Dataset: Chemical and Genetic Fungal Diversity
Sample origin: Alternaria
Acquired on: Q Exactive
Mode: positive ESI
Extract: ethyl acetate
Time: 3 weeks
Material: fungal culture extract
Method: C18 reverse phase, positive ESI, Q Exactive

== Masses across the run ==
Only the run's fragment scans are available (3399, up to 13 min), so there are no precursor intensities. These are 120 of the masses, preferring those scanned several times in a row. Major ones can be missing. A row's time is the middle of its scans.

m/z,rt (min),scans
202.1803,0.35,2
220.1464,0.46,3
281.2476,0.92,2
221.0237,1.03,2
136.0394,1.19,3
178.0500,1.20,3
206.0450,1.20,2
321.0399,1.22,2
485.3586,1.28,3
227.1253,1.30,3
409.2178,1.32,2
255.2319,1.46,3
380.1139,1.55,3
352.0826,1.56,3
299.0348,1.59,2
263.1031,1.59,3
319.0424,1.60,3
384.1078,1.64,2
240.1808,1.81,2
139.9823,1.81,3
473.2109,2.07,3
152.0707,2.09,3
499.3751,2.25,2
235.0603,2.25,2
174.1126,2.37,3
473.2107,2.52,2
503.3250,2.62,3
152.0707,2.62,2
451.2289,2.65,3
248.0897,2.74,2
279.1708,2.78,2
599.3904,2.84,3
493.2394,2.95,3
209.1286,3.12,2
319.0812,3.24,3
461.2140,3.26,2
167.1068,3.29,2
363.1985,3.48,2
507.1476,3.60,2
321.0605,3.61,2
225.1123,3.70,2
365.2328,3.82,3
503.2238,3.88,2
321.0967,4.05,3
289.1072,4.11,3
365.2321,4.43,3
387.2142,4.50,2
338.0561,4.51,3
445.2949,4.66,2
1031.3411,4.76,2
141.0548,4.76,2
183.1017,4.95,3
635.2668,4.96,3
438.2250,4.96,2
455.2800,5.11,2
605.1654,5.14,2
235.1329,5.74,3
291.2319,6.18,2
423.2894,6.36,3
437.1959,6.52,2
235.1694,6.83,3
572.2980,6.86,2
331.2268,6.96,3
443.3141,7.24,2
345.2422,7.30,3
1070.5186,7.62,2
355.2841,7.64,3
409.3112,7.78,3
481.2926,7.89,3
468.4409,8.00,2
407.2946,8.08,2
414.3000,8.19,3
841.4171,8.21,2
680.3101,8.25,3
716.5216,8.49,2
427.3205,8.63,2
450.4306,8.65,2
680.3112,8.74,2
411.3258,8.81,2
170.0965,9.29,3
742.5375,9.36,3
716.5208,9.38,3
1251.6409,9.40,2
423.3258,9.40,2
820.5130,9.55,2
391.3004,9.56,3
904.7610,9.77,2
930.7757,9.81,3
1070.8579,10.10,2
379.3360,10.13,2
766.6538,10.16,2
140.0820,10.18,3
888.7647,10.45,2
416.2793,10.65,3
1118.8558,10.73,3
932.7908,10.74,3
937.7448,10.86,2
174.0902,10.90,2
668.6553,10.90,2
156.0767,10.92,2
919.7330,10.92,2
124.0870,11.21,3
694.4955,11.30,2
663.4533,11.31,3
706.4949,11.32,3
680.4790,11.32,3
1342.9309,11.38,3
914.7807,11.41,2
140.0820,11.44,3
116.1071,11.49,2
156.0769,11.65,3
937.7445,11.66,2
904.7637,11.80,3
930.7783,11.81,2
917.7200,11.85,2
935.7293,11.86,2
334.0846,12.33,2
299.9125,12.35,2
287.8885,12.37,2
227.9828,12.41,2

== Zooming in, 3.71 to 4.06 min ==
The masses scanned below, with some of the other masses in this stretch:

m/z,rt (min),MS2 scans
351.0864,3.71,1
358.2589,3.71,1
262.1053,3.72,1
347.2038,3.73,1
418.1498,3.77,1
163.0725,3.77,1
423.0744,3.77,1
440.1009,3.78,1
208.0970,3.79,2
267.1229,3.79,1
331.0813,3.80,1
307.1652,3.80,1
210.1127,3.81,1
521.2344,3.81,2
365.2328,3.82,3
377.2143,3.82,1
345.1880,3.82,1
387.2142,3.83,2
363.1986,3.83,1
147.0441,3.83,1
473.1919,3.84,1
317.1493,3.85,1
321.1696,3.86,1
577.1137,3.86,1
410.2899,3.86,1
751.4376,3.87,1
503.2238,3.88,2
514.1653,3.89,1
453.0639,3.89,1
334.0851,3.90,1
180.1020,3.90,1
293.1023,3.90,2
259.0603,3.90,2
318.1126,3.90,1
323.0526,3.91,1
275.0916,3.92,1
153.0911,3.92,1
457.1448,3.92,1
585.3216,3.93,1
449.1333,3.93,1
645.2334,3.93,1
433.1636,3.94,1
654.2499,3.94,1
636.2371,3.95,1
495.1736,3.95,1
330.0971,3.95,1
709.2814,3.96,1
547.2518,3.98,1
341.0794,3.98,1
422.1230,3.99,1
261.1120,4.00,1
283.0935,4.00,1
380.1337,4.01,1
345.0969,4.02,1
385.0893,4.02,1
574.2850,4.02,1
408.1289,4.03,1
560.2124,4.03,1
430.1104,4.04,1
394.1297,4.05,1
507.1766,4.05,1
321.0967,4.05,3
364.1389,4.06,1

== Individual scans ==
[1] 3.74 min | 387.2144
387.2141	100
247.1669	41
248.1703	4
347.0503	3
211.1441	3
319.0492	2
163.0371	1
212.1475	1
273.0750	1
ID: C21H32NaO5+; most likely C21H32O5 as [M+Na]+. No structure assigned. A better scan would help confirm this. Estimated probability 0.82.
Fragment ions: m/z 387.2141 C21H32NaO5+ precursor; m/z 247.1669 C14H24NaO2+

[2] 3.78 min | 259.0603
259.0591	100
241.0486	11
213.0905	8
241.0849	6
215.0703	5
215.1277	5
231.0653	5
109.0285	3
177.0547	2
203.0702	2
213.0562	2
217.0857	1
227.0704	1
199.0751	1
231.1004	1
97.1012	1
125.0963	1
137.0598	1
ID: Best ion formula, uncertain: C14H11O5+.

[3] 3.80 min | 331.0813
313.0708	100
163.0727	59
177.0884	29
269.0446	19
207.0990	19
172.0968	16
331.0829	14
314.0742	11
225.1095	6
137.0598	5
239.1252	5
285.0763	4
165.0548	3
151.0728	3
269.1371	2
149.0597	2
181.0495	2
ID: Composition C17H15O7+; not identified further.

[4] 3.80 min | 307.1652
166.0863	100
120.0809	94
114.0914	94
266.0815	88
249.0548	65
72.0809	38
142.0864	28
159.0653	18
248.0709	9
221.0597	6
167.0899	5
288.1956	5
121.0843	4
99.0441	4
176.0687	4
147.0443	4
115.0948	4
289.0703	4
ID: [M+H]+ of C16H22N2O4; a weak lead is Acetyl-valyl-phenylalanine, CC(=O)NC(C(=O)NC(Cc1ccccc1)C(=O)O)C(C)C or something close to it. Estimated probability 0.53. Likely class: Carboxylic acids and derivatives.
Fragment ions: m/z 166.0863 C9H12NO2+; m/z 159.0653 C7H11O4+; m/z 142.0864 C7H12NO2+; m/z 120.0809 C8H10N+; m/z 114.0914 C6H12NO+; m/z 72.0809 C4H10N+

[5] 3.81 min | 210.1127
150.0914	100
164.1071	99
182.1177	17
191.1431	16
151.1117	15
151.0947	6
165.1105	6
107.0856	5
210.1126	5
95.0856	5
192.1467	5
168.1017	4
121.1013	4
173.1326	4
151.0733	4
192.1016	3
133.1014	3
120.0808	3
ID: Composition C11H16NO3+; not identified further. Estimated probability 1.00.
Fragment ions: m/z 210.1126 C11H16NO3+ precursor; m/z 182.1177 C10H16NO2+ loss of CO; m/z 164.1071 C10H14NO+ loss of CH2O2; m/z 151.1117 C10H15O+ loss of CHNO2; m/z 150.0914 C9H12NO+ loss of C2H4O2; m/z 107.0856 C8H11+; m/z 95.0856 C7H11+

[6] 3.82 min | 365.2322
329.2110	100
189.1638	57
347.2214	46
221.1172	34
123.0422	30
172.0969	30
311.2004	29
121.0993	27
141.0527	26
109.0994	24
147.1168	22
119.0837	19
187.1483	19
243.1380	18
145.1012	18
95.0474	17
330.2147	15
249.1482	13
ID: Appears at about the same time as scan 1, and the two masses fit one molecule, C21H32O5, as [M+Na]+ there and [M+H]+ here. So this ion is probably C21H33O5+.
Fragment ions: m/z 347.2214 C21H31O4+ loss of H2O; m/z 329.2110 C21H29O3+ loss of 2 H2O; m/z 311.2004 C21H27O2+ loss of 3 H2O; m/z 249.1482 C15H21O3+; m/z 221.1172 C13H17O3+; m/z 189.1638 C14H21+; m/z 187.1483 C14H19+; m/z 147.1168 C11H15+; m/z 145.1012 C11H13+

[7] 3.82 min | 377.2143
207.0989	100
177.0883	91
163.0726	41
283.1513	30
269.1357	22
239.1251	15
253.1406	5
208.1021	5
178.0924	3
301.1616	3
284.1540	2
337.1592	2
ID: Level 2: C14H28N6O6 | [M+H]+ | COCN(CO)c1nc(N(COC)COC)nc(N(COC)COC)n1.
Fragment ions: m/z 301.1616 C11H21N6O4+ loss of C3H8O2; m/z 283.1513 C11H19N6O3+; m/z 207.0989 C8H11N6O+; m/z 177.0883 C7H9N6+; m/z 163.0726 C6H7N6+

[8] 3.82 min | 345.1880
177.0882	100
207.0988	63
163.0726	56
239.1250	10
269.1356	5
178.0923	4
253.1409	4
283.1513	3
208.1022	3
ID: Best ion formula, uncertain: C15H30NaO7+. This ion alone may not settle the call. Estimated probability 0.73.
Fragment ions: m/z 269.1356 C12H22NaO5+ loss of C3H8O2; m/z 239.1250 C11H20NaO4+

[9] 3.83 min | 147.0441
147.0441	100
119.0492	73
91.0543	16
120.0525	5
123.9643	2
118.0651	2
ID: Composition C9H7O2+; not identified further. Estimated probability 1.00.
Fragment ions: m/z 147.0441 C9H7O2+ precursor; m/z 119.0492 C8H7O+ loss of CO; m/z 91.0543 C7H7+ loss of C2O2

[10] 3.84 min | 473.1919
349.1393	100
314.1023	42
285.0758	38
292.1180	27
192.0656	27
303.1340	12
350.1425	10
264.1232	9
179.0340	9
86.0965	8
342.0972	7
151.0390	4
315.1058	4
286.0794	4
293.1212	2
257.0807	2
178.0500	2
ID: Best ion formula, uncertain: C24H29N2O8+. Estimated probability 0.57.
Fragment ions: m/z 349.1393 C17H21N2O6+; m/z 342.0972 C18H16NO6+; m/z 314.1023 C17H16NO5+; m/z 303.1340 C16H19N2O4+; m/z 292.1180 C15H18NO5+; m/z 285.0758 C16H13O5+; m/z 264.1232 C14H18NO4+; m/z 192.0656 C10H10NO3+; m/z 179.0340 C9H7O4+; m/z 151.0390 C8H7O3+; m/z 86.0965 C5H12N+

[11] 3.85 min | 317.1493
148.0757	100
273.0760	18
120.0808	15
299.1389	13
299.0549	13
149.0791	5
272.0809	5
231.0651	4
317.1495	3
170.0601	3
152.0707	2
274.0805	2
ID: Best ion formula, uncertain: C17H21N2O4+. Estimated probability 0.81.
Fragment ions: m/z 317.1495 C17H21N2O4+ precursor; m/z 299.1389 C17H19N2O3+ loss of H2O; m/z 148.0757 C9H10NO+; m/z 120.0808 C8H10N+

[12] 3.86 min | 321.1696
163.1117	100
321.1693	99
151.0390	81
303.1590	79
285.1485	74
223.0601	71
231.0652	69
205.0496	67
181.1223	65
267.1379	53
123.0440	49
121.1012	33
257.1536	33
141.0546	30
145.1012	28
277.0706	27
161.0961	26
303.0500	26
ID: C18H25O5+; most likely C18H24O5 as [M+H]+. No structure assigned. Estimated probability 0.93.
Possible structures for C18H24O5 [M+H]+ (probability): 4% CC12CCC3C(CCC4(O)C(O)C(=O)C=CC34O)C1CCC2=O; 3% Tricycloalternarene L, CC(CCC(=O)O)C1=CCC2(C)OC3=C(CC12)C(=O)CCC3O; 3% Tricycloalternarene a, CC(CCC(=O)O)C1=CCC2(C)OC3=C(CC12)C(=O)C(O)CC3; 90% other
Fragment ions: m/z 321.1693 C18H25O5+ precursor; m/z 303.1590 C18H23O4+ loss of H2O; m/z 285.1485 C18H21O3+ loss of 2 H2O; m/z 267.1379 C18H19O2+ loss of 3 H2O; m/z 257.1536 C17H21O2+ loss of CH2O2 + H2O; m/z 223.0601 C11H11O5+ loss of C7H14; m/z 205.0496 C11H9O4+; m/z 181.1223 C11H17O2+; m/z 163.1117 C11H15O+; m/z 161.0961 C11H13O+; m/z 151.0390 C8H7O3+; m/z 145.1012 C11H13+; m/z 141.0546 C7H9O3+; m/z 123.0440 C7H7O2+; m/z 121.1012 C9H13+

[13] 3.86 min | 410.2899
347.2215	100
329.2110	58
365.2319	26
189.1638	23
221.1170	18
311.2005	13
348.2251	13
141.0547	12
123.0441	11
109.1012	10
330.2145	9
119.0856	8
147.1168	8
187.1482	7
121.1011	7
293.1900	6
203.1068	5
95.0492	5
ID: C23H40NO5+; most likely C23H36O5 as [M+NH4]+. No structure assigned. Estimated probability 0.96. Likely class: Prenol lipids.
Fragment ions: m/z 365.2319 C21H33O5+ loss of C2H7N; m/z 347.2215 C21H31O4+; m/z 329.2110 C21H29O3+; m/z 311.2005 C21H27O2+; m/z 293.1900 C21H25O+; m/z 221.1170 C13H17O3+; m/z 203.1068 C13H15O2+; m/z 189.1638 C14H21+; m/z 187.1482 C14H19+; m/z 147.1168 C11H15+; m/z 141.0547 C7H9O3+; m/z 123.0441 C7H7O2+; m/z 121.1011 C9H13+; m/z 119.0856 C9H11+; m/z 109.1012 C8H13+; m/z 95.0492 C6H7O+

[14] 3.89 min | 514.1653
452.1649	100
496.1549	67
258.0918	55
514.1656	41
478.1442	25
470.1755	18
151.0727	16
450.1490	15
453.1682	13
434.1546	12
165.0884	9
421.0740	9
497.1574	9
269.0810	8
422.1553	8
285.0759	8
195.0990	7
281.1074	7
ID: Ion C23H22F2N7O5+; neutral C23H21F2N7O5, RDBE 16; structure open.
Fragment ions: m/z 514.1656 C23H22F2N7O5+ precursor; m/z 496.1549 C23H20F2N7O4+ loss of H2O; m/z 478.1442 C23H18F2N7O3+ loss of 2 H2O; m/z 470.1755 C22H22F2N7O3+ loss of CO2; m/z 452.1649 C22H20F2N7O2+ loss of CH2O3; m/z 450.1490 C22H18F2N7O2+ loss of CH2O2 + H2O; m/z 434.1546 C22H18F2N7O+ loss of CH4O4; m/z 421.0740 C21H11F2N4O4+; m/z 281.1074 C20H13N2+; m/z 165.0884 C6H9N6+

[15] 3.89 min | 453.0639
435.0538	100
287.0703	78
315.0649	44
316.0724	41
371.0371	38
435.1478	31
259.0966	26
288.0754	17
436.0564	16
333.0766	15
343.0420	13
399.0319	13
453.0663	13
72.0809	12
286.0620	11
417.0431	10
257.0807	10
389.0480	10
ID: C23H17O8S+; most likely C23H16O8S as [M+H]+. No structure assigned. Estimated probability 0.75.
Fragment ions: m/z 453.0663 C23H17O8S+ precursor; m/z 435.0538 C23H15O7S+ loss of H2O; m/z 417.0431 C23H13O6S+ loss of 2 H2O; m/z 389.0480 C22H13O5S+ loss of CH2O2 + H2O; m/z 343.0420 C21H11O3S+; m/z 333.0766 C20H13O5+; m/z 316.0724 C20H12O4+•; m/z 315.0649 C20H11O4+; m/z 287.0703 C19H11O3+; m/z 286.0620 C19H10O3+•; m/z 257.0807 C15H13O4+

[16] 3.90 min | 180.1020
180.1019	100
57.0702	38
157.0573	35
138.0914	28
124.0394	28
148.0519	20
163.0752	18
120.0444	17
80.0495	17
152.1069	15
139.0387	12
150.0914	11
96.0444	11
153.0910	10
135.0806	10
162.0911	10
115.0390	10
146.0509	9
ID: Best ion formula, uncertain: C10H14NO2+. Estimated probability 0.87.
Fragment ions: m/z 180.1019 C10H14NO2+ precursor; m/z 163.0752 C10H11O2+ loss of NH3; m/z 162.0911 C10H12NO+ loss of H2O; m/z 153.0910 C9H13O2+ loss of HCN; m/z 152.1069 C9H14NO+ loss of CO; m/z 150.0914 C9H12NO+ loss of CH2O; m/z 148.0519 C9H8O2+•; m/z 138.0914 C8H12NO+ loss of C2H2O; m/z 135.0806 C9H11O+ loss of CH3NO; m/z 124.0394 C6H6NO2+ loss of C4H8; m/z 120.0444 C7H6NO+ loss of C3H8O; m/z 96.0444 C5H6NO+ loss of C5H8O; m/z 80.0495 C5H6N+; m/z 57.0702 C4H9+

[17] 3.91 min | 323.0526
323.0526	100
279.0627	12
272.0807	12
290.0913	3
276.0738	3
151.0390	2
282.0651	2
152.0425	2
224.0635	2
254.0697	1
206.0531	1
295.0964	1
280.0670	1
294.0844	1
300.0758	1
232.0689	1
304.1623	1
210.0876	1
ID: Best ion formula, uncertain: C16H12NaO6+.

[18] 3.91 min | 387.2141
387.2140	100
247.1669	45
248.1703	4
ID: C21H32NaO5+; most likely C21H32O5 as [M+Na]+. No structure assigned. Estimated probability 0.98.
Possible structures for C21H32O5 [M+Na]+ (probability): 22% Talarolutin B, CC1CC(=O)C2=C(O1)OC1(C)CCC3C(C)(C)C(O)CC(O)C3(C)C1C2; 11% Tricycloalternarene 6a, CC(CCC(O)C(C)(C)O)C1=CCC2(C)OC3=C(CC12)C(=O)CCC3O; 11% Tricycloalternarene E, CC(CO)CCCC(C)C1=CCC2(C)OC3=C(CC12O)C(=O)C(O)CC3; 8% Tricycloalternarene 6b, CC(CCC(O)C(C)(C)O)C1=CCC2(C)OC3=C(CC12)C(=O)C(O)CC3; 48% other
Fragment ions: m/z 387.2140 C21H32NaO5+ precursor; m/z 247.1669 C14H24NaO2+

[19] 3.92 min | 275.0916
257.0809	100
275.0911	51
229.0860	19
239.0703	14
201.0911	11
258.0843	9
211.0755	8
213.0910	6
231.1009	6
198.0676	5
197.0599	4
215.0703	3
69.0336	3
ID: C15H15O5+; most likely C15H14O5 as [M+H]+. No structure assigned. Estimated probability 0.97. Likely class: Benzopyrans.
Possible structures (probability): 6% Altenuene, COc1cc(O)c2c(c1)C1=CC(O)C(O)CC1(C)OC2=O as [M+H-H2O]+; 5% (R)Semivioxanthin, COc1cc(O)c2c(O)c3c(cc2c1)CC(C)OC3=O as [M+H]+; 3% COc1cc(O)c2c(c1)C1=CC(=O)CCC1(C)OC2=O as [M+H]+ (in silico); 86% other
Fragment ions: m/z 275.0911 C15H15O5+ precursor; m/z 257.0809 C15H13O4+ loss of H2O; m/z 239.0703 C15H11O3+ loss of 2 H2O; m/z 231.1009 C14H15O3+ loss of CO2; m/z 229.0860 C14H13O3+ loss of CH2O2; m/z 213.0910 C14H13O2+ loss of CH2O3; m/z 211.0755 C14H11O2+ loss of CH2O2 + H2O; m/z 201.0911 C13H13O2+ loss of C2H2O3

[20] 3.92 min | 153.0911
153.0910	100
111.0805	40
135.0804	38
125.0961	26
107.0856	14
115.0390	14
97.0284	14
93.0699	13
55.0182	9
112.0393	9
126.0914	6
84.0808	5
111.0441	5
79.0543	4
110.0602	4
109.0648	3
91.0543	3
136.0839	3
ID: Losses from the precursor: H2O to 135.0804, CO to 125.0961, C2H2O to 111.0805, CH2O2 to 107.0856. Small ions: 135.0804 C9H11O+, 125.0961 C8H13O+, 111.0805 C7H11O+, 111.0441 C6H7O2+, 110.0602 C6H8NO+, 109.0648 C7H9O+, 107.0856 C8H11+, 97.0284 C5H5O2+, 93.0699 C7H9+, 91.0543 C7H7+, 84.0808 C5H10N+, 79.0543 C6H7+, 55.0182 C3H3O+.

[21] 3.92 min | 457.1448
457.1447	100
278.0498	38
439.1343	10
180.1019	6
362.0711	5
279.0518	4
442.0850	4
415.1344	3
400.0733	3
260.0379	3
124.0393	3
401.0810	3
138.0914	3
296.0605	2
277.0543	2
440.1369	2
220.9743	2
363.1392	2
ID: Losses from the precursor: H2O to 439.1343. Small ions: 138.0914 C8H12NO+, 124.0393 C6H6NO2+.

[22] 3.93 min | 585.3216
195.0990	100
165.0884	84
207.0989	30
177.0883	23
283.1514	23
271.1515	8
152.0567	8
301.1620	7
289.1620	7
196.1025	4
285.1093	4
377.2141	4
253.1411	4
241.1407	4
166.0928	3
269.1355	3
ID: No confident match or formula.

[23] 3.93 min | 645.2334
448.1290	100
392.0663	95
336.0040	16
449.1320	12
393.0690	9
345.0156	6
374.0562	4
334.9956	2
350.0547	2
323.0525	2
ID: Best ion formula, uncertain: C33H39O13+. The selected precursor is its M+2 isotope peak.

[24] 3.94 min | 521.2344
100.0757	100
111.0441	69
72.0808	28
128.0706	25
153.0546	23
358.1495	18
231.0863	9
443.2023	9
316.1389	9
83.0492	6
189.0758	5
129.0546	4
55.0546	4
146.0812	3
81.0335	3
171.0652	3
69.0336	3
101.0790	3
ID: C22H37N2O12+; most likely C22H36N2O12 as [M+H]+. No structure assigned. Estimated probability 0.81. Likely class: Carboxylic acids and derivatives.
Fragment ions: m/z 443.2023 C20H31N2O9+ loss of C2H6O3; m/z 358.1495 C16H24NO8+; m/z 316.1389 C14H22NO7+; m/z 231.0863 C10H15O6+; m/z 189.0758 C8H13O5+; m/z 153.0546 C8H9O3+; m/z 129.0546 C6H9O3+; m/z 128.0706 C6H10NO2+; m/z 111.0441 C6H7O2+; m/z 100.0757 C5H10NO+; m/z 83.0492 C5H7O+; m/z 72.0808 C4H10N+

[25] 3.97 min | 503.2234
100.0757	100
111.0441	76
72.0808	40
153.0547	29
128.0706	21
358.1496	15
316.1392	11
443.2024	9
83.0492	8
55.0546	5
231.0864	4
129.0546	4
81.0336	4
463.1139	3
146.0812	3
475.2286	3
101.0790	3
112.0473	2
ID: Appears at about the same time as scan 24, and together they fit one molecule, C22H36N2O12, as [M+H]+ there and [M+H-H2O]+ here. The ion is then C22H35N2O11+.
Fragment ions: m/z 443.2024 C20H31N2O9+ loss of C2H4O2; m/z 358.1496 C16H24NO8+; m/z 316.1392 C14H22NO7+; m/z 153.0547 C8H9O3+; m/z 128.0706 C6H10NO2+; m/z 111.0441 C6H7O2+; m/z 100.0757 C5H10NO+; m/z 83.0492 C5H7O+; m/z 72.0808 C4H10N+; m/z 55.0546 C4H7+

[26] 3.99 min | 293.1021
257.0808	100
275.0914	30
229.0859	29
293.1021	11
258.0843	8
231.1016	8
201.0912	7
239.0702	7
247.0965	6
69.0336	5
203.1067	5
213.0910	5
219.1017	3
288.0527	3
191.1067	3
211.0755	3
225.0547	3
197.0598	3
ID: Neutral formula C15H16O6 ([M+H]+); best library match Altenuene, SMILES COc1cc(O)c2c(c1)C1=CC(O)C(O)CC1(C)OC2=O. Compound class: Organoheterocyclic compounds / Benzopyrans.
Fragment ions: m/z 293.1021 C15H17O6+ precursor; m/z 275.0914 C15H15O5+ loss of H2O; m/z 257.0808 C15H13O4+ loss of 2 H2O; m/z 247.0965 C14H15O4+ loss of CH2O2; m/z 239.0702 C15H11O3+ loss of 3 H2O; m/z 231.1016 C14H15O3+ loss of CH2O3; m/z 229.0859 C14H13O3+ loss of CH2O2 + H2O; m/z 225.0547 C14H9O3+; m/z 219.1017 C13H15O3+ loss of C2H2O3; m/z 213.0910 C14H13O2+ loss of CH4O4; m/z 211.0755 C14H11O2+; m/z 203.1067 C13H15O2+ loss of C2H2O4; m/z 201.0912 C13H13O2+ loss of C2H4O4; m/z 197.0598 C13H9O2+; m/z 191.1067 C12H15O2+

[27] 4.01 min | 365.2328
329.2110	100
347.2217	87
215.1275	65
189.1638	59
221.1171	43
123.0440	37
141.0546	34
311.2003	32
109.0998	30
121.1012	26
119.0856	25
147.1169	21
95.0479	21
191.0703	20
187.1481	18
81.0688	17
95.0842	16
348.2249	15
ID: This mass peaks at the same time as that of scan 1, and the two masses fit one molecule, C21H32O5, as [M+Na]+ there and [M+H]+ here. The ion is then C21H33O5+.
Fragment ions: m/z 347.2217 C21H31O4+ loss of H2O; m/z 329.2110 C21H29O3+ loss of 2 H2O; m/z 311.2003 C21H27O2+ loss of 3 H2O; m/z 221.1171 C13H17O3+; m/z 215.1275 C11H19O4+; m/z 191.0703 C11H11O3+; m/z 189.1638 C14H21+; m/z 187.1481 C14H19+; m/z 147.1169 C11H15+; m/z 141.0546 C7H9O3+; m/z 123.0440 C7H7O2+; m/z 121.1012 C9H13+; m/z 119.0856 C9H11+

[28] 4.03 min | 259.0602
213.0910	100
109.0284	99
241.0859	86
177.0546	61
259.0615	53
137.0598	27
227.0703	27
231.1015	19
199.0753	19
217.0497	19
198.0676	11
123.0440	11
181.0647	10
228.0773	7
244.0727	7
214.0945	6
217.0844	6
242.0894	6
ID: Best ion formula, uncertain: C14H11O5+.

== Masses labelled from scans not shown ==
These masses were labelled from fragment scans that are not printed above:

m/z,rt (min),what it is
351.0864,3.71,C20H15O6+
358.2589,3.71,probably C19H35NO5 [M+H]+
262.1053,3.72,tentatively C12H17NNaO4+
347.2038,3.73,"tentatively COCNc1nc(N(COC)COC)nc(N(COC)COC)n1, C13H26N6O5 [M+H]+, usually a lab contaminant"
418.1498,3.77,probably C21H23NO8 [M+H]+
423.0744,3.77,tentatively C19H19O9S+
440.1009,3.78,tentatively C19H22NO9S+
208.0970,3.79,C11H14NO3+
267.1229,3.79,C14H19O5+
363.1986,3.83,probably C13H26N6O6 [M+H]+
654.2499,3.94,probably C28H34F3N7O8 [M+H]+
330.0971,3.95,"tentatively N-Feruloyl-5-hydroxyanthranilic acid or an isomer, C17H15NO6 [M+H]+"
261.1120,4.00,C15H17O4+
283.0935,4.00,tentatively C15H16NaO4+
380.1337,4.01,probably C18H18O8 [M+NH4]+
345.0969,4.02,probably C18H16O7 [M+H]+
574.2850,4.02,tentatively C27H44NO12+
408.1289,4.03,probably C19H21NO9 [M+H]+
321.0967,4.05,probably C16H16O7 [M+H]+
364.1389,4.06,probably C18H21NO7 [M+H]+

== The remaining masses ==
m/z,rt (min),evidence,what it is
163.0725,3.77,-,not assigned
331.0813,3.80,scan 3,probably C17H15O7+
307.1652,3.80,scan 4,"tentatively Acetyl-valyl-phenylalanine or an isomer, C16H22N2O4 [M+H]+"
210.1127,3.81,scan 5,C11H16NO3+
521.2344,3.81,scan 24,probably C22H36N2O12 [M+H]+
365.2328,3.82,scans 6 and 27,probably C21H32O5 [M+H]+
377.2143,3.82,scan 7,"putatively COCN(CO)c1nc(N(COC)COC)nc(N(COC)COC)n1, C14H28N6O6 [M+H]+, usually a lab contaminant"
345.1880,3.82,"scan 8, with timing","tentatively C15H30NaO7+, though it may just be [M+H-H2O]+ of the molecule that gives 363.1986 (C13H26N6O6)"
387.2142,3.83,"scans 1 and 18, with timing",probably [M+Na]+ of the molecule that gives 365.2328 (C21H32O5)
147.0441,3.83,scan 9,C9H7O2+
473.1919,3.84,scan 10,tentatively C24H29N2O8+
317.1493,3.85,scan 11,tentatively C17H21N2O4+
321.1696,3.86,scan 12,probably C18H24O5 [M+H]+
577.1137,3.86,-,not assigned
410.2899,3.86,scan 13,probably C23H36O5 [M+NH4]+
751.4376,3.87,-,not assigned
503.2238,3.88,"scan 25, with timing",probably [M+H-H2O]+ of the molecule that gives 521.2344 (C22H36N2O12)
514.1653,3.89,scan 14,C23H22F2N7O5+
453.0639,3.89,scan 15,probably C23H16O8S [M+H]+
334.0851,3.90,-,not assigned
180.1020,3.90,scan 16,tentatively C10H14NO2+
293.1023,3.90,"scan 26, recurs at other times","putatively Altenuene, C15H16O6 [M+H]+ (perhaps background, or a peak's tail)"
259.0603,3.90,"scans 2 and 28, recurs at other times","tentatively C14H11O5+ (perhaps background, or a peak's tail)"
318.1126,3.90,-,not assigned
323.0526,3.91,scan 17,tentatively C16H12NaO6+
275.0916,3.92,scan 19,probably C15H14O5 [M+H]+
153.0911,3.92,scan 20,not assigned
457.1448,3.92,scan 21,not assigned
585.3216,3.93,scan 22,not assigned
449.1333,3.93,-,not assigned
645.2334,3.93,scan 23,perhaps an isotope peak of C33H39O13+
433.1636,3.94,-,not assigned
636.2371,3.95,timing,probably [M+H-H2O]+ of the molecule that gives 654.2499 (C28H34F3N7O8)
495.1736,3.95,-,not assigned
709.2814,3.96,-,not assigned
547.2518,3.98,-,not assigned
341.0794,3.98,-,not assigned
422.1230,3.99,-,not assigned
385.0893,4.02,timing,probably [M+Na]+ of the molecule that gives 380.1337 (C18H18O8)
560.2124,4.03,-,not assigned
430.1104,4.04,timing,probably [M+Na]+ of the molecule that gives 408.1289 (C19H21NO9)
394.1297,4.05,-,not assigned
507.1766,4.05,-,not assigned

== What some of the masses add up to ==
- At 3.81 min, 2 masses probably come from one molecule, C22H36N2O12: 521.2344 [M+H]+ and 503.2238 [M+H-H2O]+.
- At 3.82 min, 2 masses probably come from one molecule, C21H32O5: 365.2328 [M+H]+ and 387.2142 [M+Na]+.
- At 3.94 min, 2 masses probably come from one molecule, C28H34F3N7O8: 654.2499 [M+H]+ and 636.2371 [M+H-H2O]+.
- At 4.01 min, 2 masses probably come from one molecule, C18H18O8: 380.1337 [M+NH4]+ and 385.0893 [M+Na]+.
- At 4.03 min, 2 masses probably come from one molecule, C19H21NO9: 408.1289 [M+H]+ and 430.1104 [M+Na]+.